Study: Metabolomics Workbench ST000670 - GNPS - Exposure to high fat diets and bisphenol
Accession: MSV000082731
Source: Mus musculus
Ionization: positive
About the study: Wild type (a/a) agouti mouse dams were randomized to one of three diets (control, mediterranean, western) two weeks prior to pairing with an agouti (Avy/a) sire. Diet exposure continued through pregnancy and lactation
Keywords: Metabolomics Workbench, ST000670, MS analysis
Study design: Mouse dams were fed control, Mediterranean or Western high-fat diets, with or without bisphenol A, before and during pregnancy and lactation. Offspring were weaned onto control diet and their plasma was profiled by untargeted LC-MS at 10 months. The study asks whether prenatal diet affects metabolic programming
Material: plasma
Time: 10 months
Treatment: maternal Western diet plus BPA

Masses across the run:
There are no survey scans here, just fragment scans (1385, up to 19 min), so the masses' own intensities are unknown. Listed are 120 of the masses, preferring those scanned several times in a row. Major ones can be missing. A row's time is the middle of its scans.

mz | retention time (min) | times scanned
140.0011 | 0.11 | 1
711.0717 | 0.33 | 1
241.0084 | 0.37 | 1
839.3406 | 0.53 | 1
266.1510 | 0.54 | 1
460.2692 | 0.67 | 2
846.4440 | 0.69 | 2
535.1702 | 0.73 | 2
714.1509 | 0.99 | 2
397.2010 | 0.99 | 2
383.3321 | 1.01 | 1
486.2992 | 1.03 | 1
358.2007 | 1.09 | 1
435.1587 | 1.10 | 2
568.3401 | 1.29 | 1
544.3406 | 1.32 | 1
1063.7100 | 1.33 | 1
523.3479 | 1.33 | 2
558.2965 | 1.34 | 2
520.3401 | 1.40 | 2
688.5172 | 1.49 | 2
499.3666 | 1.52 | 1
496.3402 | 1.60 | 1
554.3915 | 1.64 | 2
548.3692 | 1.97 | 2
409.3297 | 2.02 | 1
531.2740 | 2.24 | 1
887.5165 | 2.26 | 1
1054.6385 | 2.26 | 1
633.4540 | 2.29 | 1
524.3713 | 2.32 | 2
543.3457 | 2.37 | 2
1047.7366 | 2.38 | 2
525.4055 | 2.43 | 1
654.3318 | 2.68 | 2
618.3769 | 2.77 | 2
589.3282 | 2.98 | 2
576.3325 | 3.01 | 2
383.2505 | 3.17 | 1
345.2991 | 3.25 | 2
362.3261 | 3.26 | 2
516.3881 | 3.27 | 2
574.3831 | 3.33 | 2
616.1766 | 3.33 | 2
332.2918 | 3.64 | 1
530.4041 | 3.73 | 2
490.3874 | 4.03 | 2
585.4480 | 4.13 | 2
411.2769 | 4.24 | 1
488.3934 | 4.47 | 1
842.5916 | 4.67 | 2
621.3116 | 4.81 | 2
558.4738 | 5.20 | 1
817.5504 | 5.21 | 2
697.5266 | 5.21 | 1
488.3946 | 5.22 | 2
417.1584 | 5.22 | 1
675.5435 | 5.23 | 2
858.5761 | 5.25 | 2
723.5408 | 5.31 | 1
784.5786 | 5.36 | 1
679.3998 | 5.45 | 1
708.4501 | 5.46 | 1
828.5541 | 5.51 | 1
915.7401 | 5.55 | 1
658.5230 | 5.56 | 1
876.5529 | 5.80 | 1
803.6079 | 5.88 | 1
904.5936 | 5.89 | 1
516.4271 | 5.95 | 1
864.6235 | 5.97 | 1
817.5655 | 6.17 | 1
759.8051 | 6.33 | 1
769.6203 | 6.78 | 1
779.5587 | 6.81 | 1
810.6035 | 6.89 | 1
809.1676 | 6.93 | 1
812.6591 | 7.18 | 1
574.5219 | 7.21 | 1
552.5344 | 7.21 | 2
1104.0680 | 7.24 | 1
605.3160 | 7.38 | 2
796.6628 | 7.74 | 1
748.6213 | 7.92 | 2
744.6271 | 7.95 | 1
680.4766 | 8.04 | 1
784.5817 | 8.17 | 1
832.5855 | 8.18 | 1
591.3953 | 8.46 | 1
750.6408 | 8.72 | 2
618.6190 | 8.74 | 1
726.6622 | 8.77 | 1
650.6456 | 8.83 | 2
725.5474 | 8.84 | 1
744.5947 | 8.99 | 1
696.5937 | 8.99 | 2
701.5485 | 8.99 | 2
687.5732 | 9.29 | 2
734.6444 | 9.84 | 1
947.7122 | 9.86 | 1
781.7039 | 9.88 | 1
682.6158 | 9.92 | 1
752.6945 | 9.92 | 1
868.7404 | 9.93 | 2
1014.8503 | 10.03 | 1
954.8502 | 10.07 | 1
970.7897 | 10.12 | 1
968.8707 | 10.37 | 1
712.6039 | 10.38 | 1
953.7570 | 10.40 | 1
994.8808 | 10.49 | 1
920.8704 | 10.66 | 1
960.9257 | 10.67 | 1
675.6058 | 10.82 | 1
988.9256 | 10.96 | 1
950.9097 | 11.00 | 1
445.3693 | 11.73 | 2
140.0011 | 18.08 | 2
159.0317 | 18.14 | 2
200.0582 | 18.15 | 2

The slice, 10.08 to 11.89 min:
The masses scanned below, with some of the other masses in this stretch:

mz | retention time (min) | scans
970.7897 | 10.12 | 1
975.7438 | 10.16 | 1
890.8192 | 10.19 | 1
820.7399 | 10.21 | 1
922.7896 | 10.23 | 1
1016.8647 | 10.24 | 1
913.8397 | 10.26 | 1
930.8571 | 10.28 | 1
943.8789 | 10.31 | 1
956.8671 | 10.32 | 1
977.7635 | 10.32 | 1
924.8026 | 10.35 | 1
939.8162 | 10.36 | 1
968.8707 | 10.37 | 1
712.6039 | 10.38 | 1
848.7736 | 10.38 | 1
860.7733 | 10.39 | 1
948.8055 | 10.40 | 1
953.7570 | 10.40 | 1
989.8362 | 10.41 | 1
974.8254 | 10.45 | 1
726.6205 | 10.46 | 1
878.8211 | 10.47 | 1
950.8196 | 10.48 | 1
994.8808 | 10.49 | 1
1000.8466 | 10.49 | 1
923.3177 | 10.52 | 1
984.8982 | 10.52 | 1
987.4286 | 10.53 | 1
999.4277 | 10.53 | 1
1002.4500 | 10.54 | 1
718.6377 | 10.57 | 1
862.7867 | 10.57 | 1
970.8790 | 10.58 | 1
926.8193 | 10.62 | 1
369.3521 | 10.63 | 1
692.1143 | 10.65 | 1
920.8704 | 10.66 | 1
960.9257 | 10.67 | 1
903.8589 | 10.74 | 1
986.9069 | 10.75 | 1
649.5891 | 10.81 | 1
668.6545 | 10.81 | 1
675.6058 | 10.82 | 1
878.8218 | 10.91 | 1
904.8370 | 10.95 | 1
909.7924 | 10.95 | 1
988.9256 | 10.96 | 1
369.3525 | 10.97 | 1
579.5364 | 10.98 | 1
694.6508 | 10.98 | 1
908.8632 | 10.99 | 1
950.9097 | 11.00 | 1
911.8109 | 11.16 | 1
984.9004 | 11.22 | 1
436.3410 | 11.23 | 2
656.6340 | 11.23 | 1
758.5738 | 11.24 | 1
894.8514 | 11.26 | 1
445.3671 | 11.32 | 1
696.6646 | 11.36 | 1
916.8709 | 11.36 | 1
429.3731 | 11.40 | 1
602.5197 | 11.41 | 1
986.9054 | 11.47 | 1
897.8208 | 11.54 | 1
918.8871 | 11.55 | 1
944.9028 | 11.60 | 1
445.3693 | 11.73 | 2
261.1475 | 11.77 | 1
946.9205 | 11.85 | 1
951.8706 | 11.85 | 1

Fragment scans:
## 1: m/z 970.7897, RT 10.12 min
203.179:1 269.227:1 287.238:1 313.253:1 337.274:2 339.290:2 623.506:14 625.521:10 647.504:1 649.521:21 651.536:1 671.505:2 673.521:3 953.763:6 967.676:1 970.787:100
Level 3: TG 60:11 | C63H100O6 | [M+NH4]+.
Fragment ions: 970.787: C63H104NO6+ precursor; 953.763: C63H101O6+; 673.521: C45H69O4+; 671.505: C45H67O4+; 649.521: C43H69O4+; 647.504: C43H67O4+; 625.521: C41H69O4+; 623.506: C41H67O4+; 339.290: C21H39O3+; 337.274: C21H37O3+; 287.238: C20H31O+; 269.227: C20H29+; 203.179: C15H23+

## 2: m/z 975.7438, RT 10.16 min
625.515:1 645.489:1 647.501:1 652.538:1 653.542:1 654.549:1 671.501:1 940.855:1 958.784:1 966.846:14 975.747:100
Comes out with scan 1, and the two masses fit one molecule, C63H100O6, as [M+NH4]+ there and [M+Na]+ here. That would make the ion C63H100NaO6+.

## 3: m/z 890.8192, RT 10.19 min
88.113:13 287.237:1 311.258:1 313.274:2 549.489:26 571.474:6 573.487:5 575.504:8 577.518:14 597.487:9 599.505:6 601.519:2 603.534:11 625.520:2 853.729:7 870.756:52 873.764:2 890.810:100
Best ion formula, uncertain: C56H108NO6+.

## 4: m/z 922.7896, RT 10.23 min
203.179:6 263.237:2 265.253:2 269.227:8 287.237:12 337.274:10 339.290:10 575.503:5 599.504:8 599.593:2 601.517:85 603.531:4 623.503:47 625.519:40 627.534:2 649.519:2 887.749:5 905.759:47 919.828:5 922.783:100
[M+NH4]+ of TG 56:7, C59H100O6 (rule-based lipid annotation).
Fragment ions: 922.783: C59H104NO6+ precursor; 905.759: C59H101O6+; 887.749: C59H99O5+; 625.519: C41H69O4+; 623.503: C41H67O4+; 603.531: C39H71O4+; 601.517: C39H69O4+; 599.504: C39H67O4+; 575.503: C37H67O4+; 339.290: C21H39O3+; 337.274: C21H37O3+; 287.237: C20H31O+; 269.227: C20H29+; 203.179: C15H23+

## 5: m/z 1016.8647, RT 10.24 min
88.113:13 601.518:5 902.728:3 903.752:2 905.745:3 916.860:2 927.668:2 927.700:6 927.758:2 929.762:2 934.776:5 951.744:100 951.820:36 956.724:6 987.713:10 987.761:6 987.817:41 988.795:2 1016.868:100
Best ion formula, uncertain: C66H114NO6+. A better scan would help confirm this.

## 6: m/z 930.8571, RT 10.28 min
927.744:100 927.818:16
Best ion formula, uncertain: C59H112NO6+. A better scan would help confirm this. Much of the strong signal is not assigned to this ion.

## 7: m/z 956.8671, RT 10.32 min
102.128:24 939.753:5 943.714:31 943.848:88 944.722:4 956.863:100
Best ion formula, uncertain: C61H114NO6+. A better scan would help confirm this.

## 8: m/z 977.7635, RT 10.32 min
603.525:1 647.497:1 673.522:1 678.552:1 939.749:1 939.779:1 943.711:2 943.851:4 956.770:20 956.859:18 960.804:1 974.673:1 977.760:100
Best ion formula, uncertain: C63H102NaO6+. This ion alone may not settle the call.

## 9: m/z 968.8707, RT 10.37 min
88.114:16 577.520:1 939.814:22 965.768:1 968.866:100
Best ion formula, uncertain: C62H114NO6+. A better scan would help confirm this.

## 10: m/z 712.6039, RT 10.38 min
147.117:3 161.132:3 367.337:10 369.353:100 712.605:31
A weak lead: CE 22:7, C49H74O2, [M+NH4]+. (p = 0.65).
Fragment ions: 712.605: C49H78NO2+ precursor; 369.353: C27H45+; 367.337: C27H43+

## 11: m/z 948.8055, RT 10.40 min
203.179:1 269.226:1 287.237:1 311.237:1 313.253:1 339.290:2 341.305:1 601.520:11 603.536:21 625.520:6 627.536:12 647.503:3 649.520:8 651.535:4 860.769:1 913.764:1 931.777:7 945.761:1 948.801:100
triacylglycerol; TG 58:8; C61H102O6; [M+NH4]+.
Fragment ions: 948.801: C61H106NO6+ precursor; 931.777: C61H103O6+; 651.535: C43H71O4+; 649.520: C43H69O4+; 647.503: C43H67O4+; 627.536: C41H71O4+; 625.520: C41H69O4+; 603.536: C39H71O4+; 601.520: C39H69O4+; 341.305: C21H41O3+; 339.290: C21H39O3+; 311.237: C22H31O+

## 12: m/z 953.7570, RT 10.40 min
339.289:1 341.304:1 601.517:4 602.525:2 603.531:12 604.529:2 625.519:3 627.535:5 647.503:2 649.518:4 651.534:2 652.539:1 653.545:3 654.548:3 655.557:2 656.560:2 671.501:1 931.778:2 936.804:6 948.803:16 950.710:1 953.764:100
Appears at about the same time as scan 11, and together they fit one molecule, C61H102O6, as [M+NH4]+ there and [M+Na]+ here. The ion is then C61H102NaO6+.
Fragment ions: 953.764: C61H102NaO6+ precursor; 653.545: C41H74NaO4+

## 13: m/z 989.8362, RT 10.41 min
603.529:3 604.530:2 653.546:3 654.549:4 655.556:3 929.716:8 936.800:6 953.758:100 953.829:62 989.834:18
Best ion formula, uncertain: C63H109N2O6+. This ion alone may not settle the call. Much of the strong signal is not assigned to this ion.

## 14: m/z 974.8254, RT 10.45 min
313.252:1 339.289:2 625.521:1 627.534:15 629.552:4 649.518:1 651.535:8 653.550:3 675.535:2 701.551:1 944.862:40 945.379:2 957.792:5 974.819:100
Best ion formula, uncertain: C63H108NO6+.

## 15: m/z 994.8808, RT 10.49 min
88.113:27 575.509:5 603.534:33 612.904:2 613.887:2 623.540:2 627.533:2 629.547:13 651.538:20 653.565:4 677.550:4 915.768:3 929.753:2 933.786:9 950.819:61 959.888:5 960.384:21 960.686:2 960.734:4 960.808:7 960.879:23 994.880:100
Best ion formula, uncertain: C64H116NO6+. (p = 0.74).
Fragment ions: 994.880: C64H116NO6+ precursor; 950.819: C61H108NO6+; 651.538: C43H71O4+; 629.547: C41H73O4+; 603.534: C39H71O4+

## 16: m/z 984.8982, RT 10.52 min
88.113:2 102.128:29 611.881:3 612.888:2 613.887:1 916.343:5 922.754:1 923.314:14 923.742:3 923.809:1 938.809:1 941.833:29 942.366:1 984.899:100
Best ion formula, uncertain: C63H118NO6+. A better scan would help confirm this.

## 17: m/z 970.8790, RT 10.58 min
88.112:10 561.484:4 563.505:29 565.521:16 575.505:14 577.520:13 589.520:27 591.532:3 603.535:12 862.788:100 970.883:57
Best ion formula, uncertain: C62H116NO6+. A better scan would help confirm this. (p = 0.74).
Fragment ions: 970.883: C62H116NO6+ precursor; 862.788: C54H104NO6+; 603.535: C39H71O4+; 589.520: C38H69O4+; 577.520: C37H69O4+; 575.505: C37H67O4+; 565.521: C36H69O4+; 563.505: C36H67O4+

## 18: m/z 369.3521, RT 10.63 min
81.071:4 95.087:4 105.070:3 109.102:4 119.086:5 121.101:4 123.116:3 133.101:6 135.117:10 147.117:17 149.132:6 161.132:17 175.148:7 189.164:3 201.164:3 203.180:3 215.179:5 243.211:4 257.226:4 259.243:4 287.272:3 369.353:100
Ion formula C27H45+; adduct and structure open. (p = 1.00). Likely class: Steroids and steroid derivatives. Possibly formed in the source.
Fragment ions: 369.353: C27H45+ precursor; 287.272: C21H35+; 259.243: C19H31+; 257.226: C19H29+; 243.211: C18H27+; 215.179: C16H23+; 203.180: C15H23+; 201.164: C15H21+; 189.164: C14H21+; 175.148: C13H19+; 161.132: C12H17+; 149.132: C11H17+; 147.117: C11H15+; 135.117: C10H15+; 133.101: C10H13+; 123.116: C9H15+; 121.101: C9H13+; 119.086: C9H11+; 109.102: C8H13+; 105.070: C8H9+; 95.087: C7H11+; 81.071: C6H9+

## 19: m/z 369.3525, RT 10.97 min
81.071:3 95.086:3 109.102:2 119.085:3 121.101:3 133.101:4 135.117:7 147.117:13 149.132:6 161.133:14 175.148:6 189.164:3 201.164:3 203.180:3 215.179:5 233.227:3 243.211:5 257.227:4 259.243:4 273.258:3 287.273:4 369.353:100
Ion formula C27H45+; adduct and structure open. (p = 1.00). Likely class: Steroids and steroid derivatives. Possibly formed in the source.
Fragment ions: 369.353: C27H45+ precursor; 287.273: C21H35+; 273.258: C20H33+; 259.243: C19H31+; 257.227: C19H29+; 243.211: C18H27+; 233.227: C17H29+; 215.179: C16H23+; 203.180: C15H23+; 201.164: C15H21+; 189.164: C14H21+; 175.148: C13H19+; 161.133: C12H17+; 149.132: C11H17+; 147.117: C11H15+; 135.117: C10H15+; 133.101: C10H13+; 121.101: C9H13+; 119.085: C9H11+; 109.102: C8H13+; 95.086: C7H11+; 81.071: C6H9+

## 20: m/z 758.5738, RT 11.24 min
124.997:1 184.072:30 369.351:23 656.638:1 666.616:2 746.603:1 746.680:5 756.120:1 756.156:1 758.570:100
Level 3: PC 34:2 | C42H80NO8P | [M+H]+.
Fragment ions: 758.570: C42H81NO8P+ precursor; 369.351: C27H45+; 184.072: C5H15NO4P+

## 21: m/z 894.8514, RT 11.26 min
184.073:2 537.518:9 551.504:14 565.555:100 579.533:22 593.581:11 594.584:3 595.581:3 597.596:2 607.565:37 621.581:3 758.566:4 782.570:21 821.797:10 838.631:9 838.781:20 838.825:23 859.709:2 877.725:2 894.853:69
Ion formula C56H112NO6+; adduct and structure open. (p = 0.99). Likely class: Glycerolipids.
Fragment ions: 894.853: C56H112NO6+ precursor; 838.825: C53H108NO5+; 838.781: C52H104NO6+; 821.797: C53H105O5+; 607.565: C39H75O4+; 579.533: C37H71O4+; 565.555: C37H73O3+; 551.504: C35H67O4+

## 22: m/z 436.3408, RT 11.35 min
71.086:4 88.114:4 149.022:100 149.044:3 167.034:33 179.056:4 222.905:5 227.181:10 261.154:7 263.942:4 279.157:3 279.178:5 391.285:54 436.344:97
Likely formula C26H42O4 ([M+NH4]+, ion C26H46NO4+). (p = 0.92). Likely class: Benzene and substituted derivatives.
Fragment ions: 436.344: C26H46NO4+ precursor; 391.285: C24H39O4+; 227.181: C17H23+; 167.034: C8H7O4+; 149.022: C8H5O3+

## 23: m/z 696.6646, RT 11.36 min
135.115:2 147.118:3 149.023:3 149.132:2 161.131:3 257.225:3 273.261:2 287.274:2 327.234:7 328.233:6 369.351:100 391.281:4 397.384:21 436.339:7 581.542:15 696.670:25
Fragments are those of a cholesteryl ester. Mass fits CE 20:1, C47H82O2, as [M+NH4]+.
Fragment ions: 696.670: C47H86NO2+ precursor; 397.384: C29H49+; 369.351: C27H45+; 327.234: C22H31O2+

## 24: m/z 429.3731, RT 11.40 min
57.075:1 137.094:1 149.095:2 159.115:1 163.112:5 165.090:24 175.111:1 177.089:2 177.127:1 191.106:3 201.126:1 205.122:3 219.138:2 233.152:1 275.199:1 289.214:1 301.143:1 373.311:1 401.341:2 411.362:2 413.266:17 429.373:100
Ion formula C29H49O2+; adduct and structure open. (p = 0.99). Likely class: Prenol lipids.
Structure candidates, most likely first: Cc1c(C)c2c(c(C)c1O)C=CC(C)(CCCC(C)CCCC(C)CCCC(C)C)O2 as [M+H]+: 12%; Tocopherylquinone, CC1=C(C)C(=O)C(CCC(C)(O)CCCC(C)CCCC(C)CCCC(C)C)=C(C)C1=O as [M+H-H2O]+: 9%; Cc1c(C)c2c(c(C)c1O)CCC(C)(CCCC(C)CCCC(C)CCCC(C)(C)O)O2 as [M+H-H2O]+: 4%; 13-hydroxy-alpha-tocopherol, Cc1c(C)c2c(c(C)c1O)CCC(C)(CCCC(C)CCCC(C)CCCC(C)CO)O2 as [M+H-H2O]+: 3%; something else: 72%
Fragment ions: 429.373: C29H49O2+ precursor; 411.362: C29H47O+; 401.341: C27H45O2+; 289.214: C19H29O2+; 219.138: C14H19O2+; 205.122: C13H17O2+; 201.126: C14H17O+; 191.106: C12H15O2+; 177.127: C12H17O+; 175.111: C12H15O+; 165.090: C10H13O2+; 163.112: C11H15O+; 149.095: C10H13O+

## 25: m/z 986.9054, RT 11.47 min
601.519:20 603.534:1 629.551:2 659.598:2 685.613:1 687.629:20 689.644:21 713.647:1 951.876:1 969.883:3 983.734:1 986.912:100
Best ion formula, uncertain: C63H120NO6+.
Fragment ions: 986.912: C63H120NO6+ precursor; 969.883: C63H117O6+; 689.644: C45H85O4+; 687.629: C45H83O4+; 659.598: C43H79O4+; 629.551: C41H73O4+; 601.519: C39H69O4+

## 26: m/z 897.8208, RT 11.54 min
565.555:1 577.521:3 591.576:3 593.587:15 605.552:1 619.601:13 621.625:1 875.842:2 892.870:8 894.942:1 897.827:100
Best ion formula, uncertain: C57H110NaO5+.
Fragment ions: 897.827: C57H110NaO5+ precursor; 593.587: C39H77O3+; 591.576: C39H75O3+; 565.555: C37H73O3+

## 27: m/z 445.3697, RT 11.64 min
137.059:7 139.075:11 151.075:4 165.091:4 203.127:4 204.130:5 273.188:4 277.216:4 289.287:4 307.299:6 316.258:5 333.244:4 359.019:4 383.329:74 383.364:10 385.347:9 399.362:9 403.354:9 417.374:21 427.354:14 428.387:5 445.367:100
Ion formula C29H49O3+; adduct and structure open. (p = 0.98).
Fragment ions: 445.367: C29H49O3+ precursor; 427.354: C29H47O2+; 417.374: C28H49O2+; 403.354: C27H47O2+; 399.362: C28H47O+; 385.347: C27H45O+; 383.329: C27H43O+; 333.244: C21H33O3+; 307.299: C21H39O+; 289.287: C21H37+; 277.216: C18H29O2+; 165.091: C10H13O2+; 151.075: C9H11O2+; 139.075: C8H11O2+; 137.059: C8H9O2+

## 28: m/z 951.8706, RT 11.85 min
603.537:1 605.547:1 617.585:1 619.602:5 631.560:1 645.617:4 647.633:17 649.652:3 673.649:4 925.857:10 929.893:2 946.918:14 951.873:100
Best ion formula, uncertain: C61H116NaO5+.
Fragment ions: 951.873: C61H116NaO5+ precursor; 649.652: C43H85O3+; 631.560: C39H76NaO4+

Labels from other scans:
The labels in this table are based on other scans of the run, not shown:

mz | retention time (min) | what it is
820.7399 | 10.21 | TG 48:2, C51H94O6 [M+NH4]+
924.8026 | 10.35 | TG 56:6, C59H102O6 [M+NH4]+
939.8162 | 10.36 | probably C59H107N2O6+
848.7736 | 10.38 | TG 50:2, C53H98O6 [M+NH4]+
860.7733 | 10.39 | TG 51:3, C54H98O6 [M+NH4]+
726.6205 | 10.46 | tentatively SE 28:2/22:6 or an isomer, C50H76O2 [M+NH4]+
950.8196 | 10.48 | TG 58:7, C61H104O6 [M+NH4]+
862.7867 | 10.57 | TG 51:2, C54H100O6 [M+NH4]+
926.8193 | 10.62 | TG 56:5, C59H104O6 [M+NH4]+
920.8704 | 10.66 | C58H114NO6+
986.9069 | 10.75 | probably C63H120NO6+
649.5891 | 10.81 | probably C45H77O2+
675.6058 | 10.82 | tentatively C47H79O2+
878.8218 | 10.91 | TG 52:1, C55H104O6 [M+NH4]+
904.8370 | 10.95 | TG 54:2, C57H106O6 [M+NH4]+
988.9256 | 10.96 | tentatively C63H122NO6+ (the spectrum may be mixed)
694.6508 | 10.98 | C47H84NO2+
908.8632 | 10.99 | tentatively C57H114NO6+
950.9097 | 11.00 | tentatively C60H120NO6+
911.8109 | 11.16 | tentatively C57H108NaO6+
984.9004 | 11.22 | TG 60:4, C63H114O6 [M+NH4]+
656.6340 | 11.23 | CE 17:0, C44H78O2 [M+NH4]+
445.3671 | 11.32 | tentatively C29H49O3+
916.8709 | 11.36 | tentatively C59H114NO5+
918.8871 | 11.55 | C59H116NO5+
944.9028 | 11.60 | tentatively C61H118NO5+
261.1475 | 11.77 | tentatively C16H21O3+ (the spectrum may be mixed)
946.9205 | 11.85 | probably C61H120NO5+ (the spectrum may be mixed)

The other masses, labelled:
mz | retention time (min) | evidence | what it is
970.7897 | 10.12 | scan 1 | TG 60:11, C63H100O6 [M+NH4]+
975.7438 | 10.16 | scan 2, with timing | probably [M+Na]+ of the molecule that gives 970.7897 (TG 60:11)
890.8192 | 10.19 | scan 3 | tentatively C56H108NO6+
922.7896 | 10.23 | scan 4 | TG 56:7, C59H100O6 [M+NH4]+
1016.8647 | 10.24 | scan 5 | tentatively C66H114NO6+
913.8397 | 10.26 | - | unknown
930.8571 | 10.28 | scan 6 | tentatively C59H112NO6+ (the spectrum may be mixed)
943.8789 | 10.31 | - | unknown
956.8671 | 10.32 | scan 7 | tentatively C61H114NO6+
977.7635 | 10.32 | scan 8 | tentatively C63H102NaO6+
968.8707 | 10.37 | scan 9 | tentatively C62H114NO6+
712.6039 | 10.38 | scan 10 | tentatively CE 22:7, C49H74O2 [M+NH4]+
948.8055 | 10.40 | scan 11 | TG 58:8, C61H102O6 [M+NH4]+
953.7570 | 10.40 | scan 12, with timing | probably [M+Na]+ of the molecule that gives 948.8055 (TG 58:8)
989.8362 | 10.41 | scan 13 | tentatively C63H109N2O6+ (the spectrum may be mixed)
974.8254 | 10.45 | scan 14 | tentatively C63H108NO6+
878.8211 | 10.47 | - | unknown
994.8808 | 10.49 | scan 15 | tentatively C64H116NO6+
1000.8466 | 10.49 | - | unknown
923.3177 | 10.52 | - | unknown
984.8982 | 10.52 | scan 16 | tentatively C63H118NO6+
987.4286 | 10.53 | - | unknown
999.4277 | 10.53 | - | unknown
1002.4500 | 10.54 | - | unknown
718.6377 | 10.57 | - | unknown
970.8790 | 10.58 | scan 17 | tentatively C62H116NO6+
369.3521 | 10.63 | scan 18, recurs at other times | C27H45+ (perhaps background, or a peak's tail)
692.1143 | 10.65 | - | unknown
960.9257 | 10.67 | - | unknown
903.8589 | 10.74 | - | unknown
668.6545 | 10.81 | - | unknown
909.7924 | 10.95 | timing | probably [M+Na]+ of the molecule that gives 904.8370 (TG 54:2)
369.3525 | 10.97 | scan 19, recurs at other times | C27H45+ (perhaps background, or a peak's tail)
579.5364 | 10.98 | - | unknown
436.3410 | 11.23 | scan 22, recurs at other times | probably C26H42O4 [M+NH4]+ (perhaps background, or a peak's tail)
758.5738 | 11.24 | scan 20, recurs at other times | PC 34:2, C42H80NO8P [M+H]+ (perhaps background, or a peak's tail)
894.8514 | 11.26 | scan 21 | C56H112NO6+
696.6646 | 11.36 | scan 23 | CE 20:1, C47H82O2 [M+NH4]+
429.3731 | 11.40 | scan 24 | C29H49O2+
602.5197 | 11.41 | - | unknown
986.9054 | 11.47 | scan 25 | tentatively C63H120NO6+
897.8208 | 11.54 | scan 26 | tentatively C57H110NaO5+
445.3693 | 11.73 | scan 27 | C29H49O3+
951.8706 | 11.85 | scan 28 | tentatively C61H116NaO5+

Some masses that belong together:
- At 10.12 min, 2 masses probably come from one molecule, TG 60:11 (C63H100O6): 970.7897 [M+NH4]+ and 975.7438 [M+Na]+.
- At 10.40 min, 2 masses probably come from one molecule, TG 58:8 (C61H102O6): 948.8055 [M+NH4]+ and 953.7570 [M+Na]+.
- At 10.95 min, 2 masses probably come from one molecule, TG 54:2 (C57H106O6): 904.8370 [M+NH4]+ and 909.7924 [M+Na]+.